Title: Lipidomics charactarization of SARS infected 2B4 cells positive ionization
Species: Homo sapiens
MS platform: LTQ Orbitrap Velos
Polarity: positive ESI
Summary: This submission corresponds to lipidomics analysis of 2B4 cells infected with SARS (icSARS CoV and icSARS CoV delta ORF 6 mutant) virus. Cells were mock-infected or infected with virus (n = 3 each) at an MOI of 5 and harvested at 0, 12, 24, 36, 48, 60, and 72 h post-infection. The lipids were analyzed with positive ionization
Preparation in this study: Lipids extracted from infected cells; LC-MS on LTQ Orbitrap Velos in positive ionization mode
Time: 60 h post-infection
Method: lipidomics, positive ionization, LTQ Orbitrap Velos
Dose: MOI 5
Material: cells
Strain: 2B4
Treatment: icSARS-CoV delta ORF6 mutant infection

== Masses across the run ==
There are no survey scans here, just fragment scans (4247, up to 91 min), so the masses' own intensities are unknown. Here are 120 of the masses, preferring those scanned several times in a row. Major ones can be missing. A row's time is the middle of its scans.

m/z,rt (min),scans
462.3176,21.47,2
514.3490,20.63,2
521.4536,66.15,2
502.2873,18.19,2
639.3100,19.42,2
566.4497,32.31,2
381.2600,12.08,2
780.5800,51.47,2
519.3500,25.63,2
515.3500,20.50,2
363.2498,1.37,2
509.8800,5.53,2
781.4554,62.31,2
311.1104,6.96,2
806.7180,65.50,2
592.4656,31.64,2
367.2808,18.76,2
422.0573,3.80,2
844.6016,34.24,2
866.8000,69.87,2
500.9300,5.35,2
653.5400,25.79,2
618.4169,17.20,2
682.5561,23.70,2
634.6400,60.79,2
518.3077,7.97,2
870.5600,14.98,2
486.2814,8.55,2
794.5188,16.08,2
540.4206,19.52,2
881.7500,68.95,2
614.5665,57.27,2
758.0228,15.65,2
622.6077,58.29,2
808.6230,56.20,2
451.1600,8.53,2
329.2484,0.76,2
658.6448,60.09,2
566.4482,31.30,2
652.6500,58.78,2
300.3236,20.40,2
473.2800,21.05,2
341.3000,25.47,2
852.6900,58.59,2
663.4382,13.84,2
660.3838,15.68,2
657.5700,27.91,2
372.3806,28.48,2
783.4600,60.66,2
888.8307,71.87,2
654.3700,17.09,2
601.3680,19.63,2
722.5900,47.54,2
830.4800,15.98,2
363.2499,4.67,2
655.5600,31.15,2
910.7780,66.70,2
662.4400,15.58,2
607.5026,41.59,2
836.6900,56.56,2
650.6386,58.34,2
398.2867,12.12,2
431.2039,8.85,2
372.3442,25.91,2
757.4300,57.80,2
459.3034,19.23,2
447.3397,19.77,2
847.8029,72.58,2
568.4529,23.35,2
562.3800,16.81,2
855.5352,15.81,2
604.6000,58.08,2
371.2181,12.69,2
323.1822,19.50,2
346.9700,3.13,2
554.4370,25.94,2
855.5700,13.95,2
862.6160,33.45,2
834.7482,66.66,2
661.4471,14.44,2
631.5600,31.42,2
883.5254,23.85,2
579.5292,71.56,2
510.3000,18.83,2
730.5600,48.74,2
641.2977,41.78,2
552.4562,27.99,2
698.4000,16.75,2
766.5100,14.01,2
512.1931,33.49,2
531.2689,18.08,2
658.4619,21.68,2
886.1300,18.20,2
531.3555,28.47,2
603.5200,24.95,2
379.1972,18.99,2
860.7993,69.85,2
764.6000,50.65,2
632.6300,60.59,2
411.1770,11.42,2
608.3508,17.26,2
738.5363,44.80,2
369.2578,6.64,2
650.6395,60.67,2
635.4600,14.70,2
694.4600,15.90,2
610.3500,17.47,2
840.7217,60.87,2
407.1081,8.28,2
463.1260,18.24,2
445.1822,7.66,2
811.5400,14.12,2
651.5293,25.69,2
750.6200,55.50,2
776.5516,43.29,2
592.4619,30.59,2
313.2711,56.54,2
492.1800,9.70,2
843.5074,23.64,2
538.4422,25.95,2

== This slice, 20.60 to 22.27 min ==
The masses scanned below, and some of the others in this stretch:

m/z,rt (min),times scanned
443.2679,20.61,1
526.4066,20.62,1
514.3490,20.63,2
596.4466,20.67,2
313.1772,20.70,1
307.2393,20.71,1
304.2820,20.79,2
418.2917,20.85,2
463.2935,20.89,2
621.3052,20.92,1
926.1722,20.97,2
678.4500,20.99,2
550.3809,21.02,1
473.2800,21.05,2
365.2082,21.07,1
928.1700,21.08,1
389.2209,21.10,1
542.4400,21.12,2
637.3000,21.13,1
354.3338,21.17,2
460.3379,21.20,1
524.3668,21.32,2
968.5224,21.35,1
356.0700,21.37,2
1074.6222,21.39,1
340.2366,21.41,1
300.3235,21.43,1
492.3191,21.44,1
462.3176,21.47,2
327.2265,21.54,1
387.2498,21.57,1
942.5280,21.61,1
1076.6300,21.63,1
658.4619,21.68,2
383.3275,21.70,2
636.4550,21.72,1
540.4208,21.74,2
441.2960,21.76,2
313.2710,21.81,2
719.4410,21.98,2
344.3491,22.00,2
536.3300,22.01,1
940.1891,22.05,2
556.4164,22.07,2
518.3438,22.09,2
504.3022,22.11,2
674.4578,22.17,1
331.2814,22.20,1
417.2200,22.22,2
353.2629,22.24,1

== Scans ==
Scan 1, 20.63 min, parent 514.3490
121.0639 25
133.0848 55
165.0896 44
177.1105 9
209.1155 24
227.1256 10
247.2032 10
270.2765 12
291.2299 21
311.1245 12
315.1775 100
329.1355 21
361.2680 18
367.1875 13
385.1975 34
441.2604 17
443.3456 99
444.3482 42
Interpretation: Likely formula C31H44O5 ([M+NH4]+, ion C31H48NO5+).

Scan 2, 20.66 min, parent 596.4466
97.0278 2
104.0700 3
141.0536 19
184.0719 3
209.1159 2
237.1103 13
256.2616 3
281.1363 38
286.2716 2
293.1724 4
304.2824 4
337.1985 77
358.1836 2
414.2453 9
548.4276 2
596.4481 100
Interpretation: Formula candidates: C34H62NO7+ 0.87. Under C34H62NO7+: peaks explained: 414.2453 C21H36NO7+, 337.1985 C19H29O5+, 304.2824 C17H38NO3+, 293.1724 C17H25O4+, 281.1363 C15H21O5+, 237.1103 C13H17O4+, 141.0536 C7H9O3+. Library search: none.

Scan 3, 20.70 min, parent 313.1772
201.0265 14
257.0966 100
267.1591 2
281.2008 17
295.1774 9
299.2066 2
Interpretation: Ion formula probably C20H25O3+. A better scan would help confirm this. Some main peaks are unassigned, so the spectrum may be mixed.

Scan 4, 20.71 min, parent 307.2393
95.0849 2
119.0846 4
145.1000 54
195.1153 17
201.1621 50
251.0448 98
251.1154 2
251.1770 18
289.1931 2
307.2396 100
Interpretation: Mass differences fit C4H8 to 251.1770. Small ions: 145.1000 C11H13+. No formula scored well. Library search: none.

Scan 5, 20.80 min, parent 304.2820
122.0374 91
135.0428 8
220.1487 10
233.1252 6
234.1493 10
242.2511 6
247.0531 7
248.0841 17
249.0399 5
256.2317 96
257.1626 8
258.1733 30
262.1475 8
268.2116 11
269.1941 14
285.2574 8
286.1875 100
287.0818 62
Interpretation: Composition C17H38NO3+; not identified further. A better scan would help confirm this.

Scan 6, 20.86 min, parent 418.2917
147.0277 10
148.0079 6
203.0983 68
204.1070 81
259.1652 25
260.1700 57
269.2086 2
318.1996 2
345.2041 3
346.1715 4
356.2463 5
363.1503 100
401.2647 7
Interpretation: Composition C25H40NO4+; not identified further. A better scan would help confirm this. Some main peaks are unassigned, so the spectrum may be mixed.

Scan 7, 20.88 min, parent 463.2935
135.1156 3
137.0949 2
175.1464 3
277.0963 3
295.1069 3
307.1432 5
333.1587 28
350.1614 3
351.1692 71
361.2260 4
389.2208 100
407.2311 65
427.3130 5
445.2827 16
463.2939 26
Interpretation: Mass differences fit H2O to 445.2827, C4H8 to 407.2311. Formula candidates: C27H44O4P+ 0.49; C29H39N2O3+ 0.20. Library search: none.

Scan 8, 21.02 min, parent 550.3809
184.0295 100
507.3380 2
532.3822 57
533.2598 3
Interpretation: Ion formula probably C28H57NO7P+. A better scan would help confirm this.

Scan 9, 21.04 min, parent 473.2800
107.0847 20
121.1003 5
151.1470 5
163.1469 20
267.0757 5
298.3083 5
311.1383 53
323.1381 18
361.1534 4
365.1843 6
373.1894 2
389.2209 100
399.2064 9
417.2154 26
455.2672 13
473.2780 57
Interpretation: Small ions: 163.1469 C12H19+, 151.1470 C11H19+, 107.0847 C8H11+. No formula scored well. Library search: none.

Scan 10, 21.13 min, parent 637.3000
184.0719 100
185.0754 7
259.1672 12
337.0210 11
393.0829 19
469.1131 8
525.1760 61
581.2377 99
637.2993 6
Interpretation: Mass differences fit C4H8 to 581.2377. Formula candidates: C27H50NaO15+ 0.11; C28H46N4NaO11+ 0.09. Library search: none.

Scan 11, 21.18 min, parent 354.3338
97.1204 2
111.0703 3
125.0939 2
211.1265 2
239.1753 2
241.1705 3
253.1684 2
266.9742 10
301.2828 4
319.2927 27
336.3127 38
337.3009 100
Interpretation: Ion formula probably C22H44NO2+.

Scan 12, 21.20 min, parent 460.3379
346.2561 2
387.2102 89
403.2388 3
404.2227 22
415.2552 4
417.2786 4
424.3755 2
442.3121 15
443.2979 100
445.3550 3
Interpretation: Ion formula probably C28H46NO4+. A better scan would help confirm this. Some main peaks are unassigned, so the spectrum may be mixed.

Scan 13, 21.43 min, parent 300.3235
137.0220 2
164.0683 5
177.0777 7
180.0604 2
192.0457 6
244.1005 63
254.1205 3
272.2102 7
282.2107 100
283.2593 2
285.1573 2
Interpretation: Composition C19H42NO+; not identified further. A better scan would help confirm this. Some main peaks are unassigned, so the spectrum may be mixed.

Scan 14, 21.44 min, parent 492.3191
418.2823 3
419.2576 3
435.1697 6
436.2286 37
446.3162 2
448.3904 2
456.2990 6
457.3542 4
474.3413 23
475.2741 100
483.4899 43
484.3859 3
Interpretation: Ion formula probably C28H47NO4P+. Another ion of the same compound would help confirm this. Some main peaks are unassigned, so the spectrum may be mixed.

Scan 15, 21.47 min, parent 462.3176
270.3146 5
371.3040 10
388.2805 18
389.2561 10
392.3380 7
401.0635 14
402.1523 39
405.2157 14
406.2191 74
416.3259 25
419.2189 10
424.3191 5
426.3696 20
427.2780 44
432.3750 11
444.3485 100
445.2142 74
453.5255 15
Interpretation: Ion formula probably C27H44NO5+. Some main peaks are unassigned, so the spectrum may be mixed.

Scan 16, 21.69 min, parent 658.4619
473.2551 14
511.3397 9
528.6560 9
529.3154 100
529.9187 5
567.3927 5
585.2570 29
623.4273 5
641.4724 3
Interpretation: Composition C39H64NO7+; not identified further. A better scan would help confirm this.

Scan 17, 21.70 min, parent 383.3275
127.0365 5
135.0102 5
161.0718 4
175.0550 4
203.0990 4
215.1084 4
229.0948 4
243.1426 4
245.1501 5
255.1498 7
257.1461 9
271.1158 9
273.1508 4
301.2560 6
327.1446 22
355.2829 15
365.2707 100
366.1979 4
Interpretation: Composition C27H43O+; not identified further. A better scan would help confirm this. Some main peaks are unassigned, so the spectrum may be mixed.

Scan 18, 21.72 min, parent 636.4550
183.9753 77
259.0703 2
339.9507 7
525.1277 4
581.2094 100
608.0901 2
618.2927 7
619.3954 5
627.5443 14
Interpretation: Ion formula probably C33H67NO8P+. Some main peaks are unassigned, so the spectrum may be mixed.

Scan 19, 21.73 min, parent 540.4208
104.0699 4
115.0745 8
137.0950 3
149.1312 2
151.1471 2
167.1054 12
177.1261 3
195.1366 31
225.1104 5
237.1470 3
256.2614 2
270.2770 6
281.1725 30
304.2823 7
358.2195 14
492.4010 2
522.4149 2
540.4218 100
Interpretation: Ion formula probably C31H58NO6+.
Fragment ions: m/z 540.4218 C31H58NO6+ (precursor); m/z 492.4010 C30H54NO4+; m/z 358.2195 C18H32NO6+; m/z 304.2823 C17H38NO3+; m/z 281.1725 C16H25O4+; m/z 270.2770 C17H36NO+; m/z 256.2614 C16H34NO+; m/z 237.1470 C14H21O3+; m/z 225.1104 C12H17O4+; m/z 195.1366 C12H19O2+; m/z 177.1261 C12H17O+; m/z 167.1054 C10H15O2+; m/z 151.1471 C11H19+; m/z 149.1312 C11H17+; m/z 137.0950 C9H13O+; m/z 115.0745 C6H11O2+; m/z 104.0699 C4H10NO2+

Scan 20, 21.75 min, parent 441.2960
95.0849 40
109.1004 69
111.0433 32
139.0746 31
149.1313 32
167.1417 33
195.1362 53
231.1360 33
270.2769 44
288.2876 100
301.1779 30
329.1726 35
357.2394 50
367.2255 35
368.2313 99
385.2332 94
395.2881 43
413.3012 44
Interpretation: Mass differences fit CO to 413.3012, C4H8 to 385.2332. Small ions: 167.1417 C11H19O+, 149.1313 C11H17+, 139.0746 C8H11O2+, 111.0433 C6H7O2+, 109.1004 C8H13+, 95.0849 C7H11+. No formula scored well. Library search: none.

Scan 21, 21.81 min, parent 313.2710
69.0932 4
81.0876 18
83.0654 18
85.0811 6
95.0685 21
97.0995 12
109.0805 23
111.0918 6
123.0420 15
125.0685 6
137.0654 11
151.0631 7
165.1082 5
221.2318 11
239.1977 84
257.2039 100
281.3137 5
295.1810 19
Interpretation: Ion formula probably C19H37O3+. Some main peaks are unassigned, so the spectrum may be mixed.

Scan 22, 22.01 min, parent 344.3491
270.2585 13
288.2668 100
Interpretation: Composition C21H46NO2+; not identified further. A better scan would help confirm this. Some main peaks are unassigned, so the spectrum may be mixed.

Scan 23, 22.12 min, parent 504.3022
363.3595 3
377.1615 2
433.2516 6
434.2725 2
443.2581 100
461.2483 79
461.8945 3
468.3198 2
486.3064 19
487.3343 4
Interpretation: Composition C23H48NNaO7P+; not identified further. A better scan would help confirm this. Some main peaks are unassigned, so the spectrum may be mixed.

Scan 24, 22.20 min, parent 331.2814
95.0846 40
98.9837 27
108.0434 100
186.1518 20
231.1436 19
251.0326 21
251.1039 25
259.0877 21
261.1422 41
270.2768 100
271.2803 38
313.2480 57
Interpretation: Composition C19H39O4+; not identified further. A better scan would help confirm this.

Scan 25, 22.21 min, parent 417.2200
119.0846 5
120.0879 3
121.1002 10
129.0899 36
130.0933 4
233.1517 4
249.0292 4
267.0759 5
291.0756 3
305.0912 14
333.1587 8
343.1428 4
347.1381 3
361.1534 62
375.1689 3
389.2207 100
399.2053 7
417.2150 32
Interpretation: Small ions: 129.0899 C7H13O2+, 121.1002 C9H13+. No formula scored well. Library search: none.

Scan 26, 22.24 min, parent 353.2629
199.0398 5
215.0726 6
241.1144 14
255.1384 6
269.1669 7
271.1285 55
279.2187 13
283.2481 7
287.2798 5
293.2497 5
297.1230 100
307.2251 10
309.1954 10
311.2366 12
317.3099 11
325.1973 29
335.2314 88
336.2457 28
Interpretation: Ion formula probably C19H38NaO4+. Another ion of the same compound would help confirm this. Some main peaks are unassigned, so the spectrum may be mixed.

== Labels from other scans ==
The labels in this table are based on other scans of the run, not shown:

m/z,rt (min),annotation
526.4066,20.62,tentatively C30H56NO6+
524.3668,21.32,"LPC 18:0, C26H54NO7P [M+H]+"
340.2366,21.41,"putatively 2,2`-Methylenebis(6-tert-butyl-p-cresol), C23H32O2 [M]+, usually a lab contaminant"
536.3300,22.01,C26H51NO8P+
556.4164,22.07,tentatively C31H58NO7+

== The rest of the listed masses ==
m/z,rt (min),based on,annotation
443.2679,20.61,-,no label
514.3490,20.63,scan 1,probably C31H44O5 [M+NH4]+
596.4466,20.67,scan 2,no label
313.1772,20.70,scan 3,tentatively C20H25O3+ (the spectrum may be mixed)
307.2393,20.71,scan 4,no label
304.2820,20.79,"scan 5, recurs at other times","probably C17H38NO3+ (perhaps background, or a peak's tail)"
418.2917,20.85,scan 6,probably C25H40NO4+ (the spectrum may be mixed)
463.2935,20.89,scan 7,no label
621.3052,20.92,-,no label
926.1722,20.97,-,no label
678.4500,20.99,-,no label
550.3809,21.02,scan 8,tentatively C28H57NO7P+
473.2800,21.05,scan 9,no label
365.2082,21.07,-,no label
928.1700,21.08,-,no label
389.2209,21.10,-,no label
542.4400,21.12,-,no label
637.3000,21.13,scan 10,no label
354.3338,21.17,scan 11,tentatively C22H44NO2+
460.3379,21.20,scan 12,tentatively C28H46NO4+ (the spectrum may be mixed)
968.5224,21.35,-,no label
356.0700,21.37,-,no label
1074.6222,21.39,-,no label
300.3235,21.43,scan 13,probably C19H42NO+ (the spectrum may be mixed)
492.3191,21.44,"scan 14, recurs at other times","tentatively C28H47NO4P+ (the spectrum may be mixed) (perhaps background, or a peak's tail)"
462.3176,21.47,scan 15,tentatively C27H44NO5+ (the spectrum may be mixed)
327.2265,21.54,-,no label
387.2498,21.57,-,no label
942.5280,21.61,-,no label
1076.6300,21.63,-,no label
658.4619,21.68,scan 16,probably C39H64NO7+
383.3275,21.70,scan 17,probably C27H43O+ (the spectrum may be mixed)
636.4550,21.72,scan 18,tentatively C33H67NO8P+ (the spectrum may be mixed)
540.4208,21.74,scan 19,tentatively C31H58NO6+
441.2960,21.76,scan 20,no label
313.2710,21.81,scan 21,tentatively C19H37O3+ (the spectrum may be mixed)
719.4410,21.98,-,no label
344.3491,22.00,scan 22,probably C21H46NO2+ (the spectrum may be mixed)
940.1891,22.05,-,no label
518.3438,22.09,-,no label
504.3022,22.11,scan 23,probably C23H48NNaO7P+ (the spectrum may be mixed)
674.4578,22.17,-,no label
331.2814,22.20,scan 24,probably C19H39O4+
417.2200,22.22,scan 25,no label
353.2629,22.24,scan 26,tentatively C19H38NaO4+ (the spectrum may be mixed)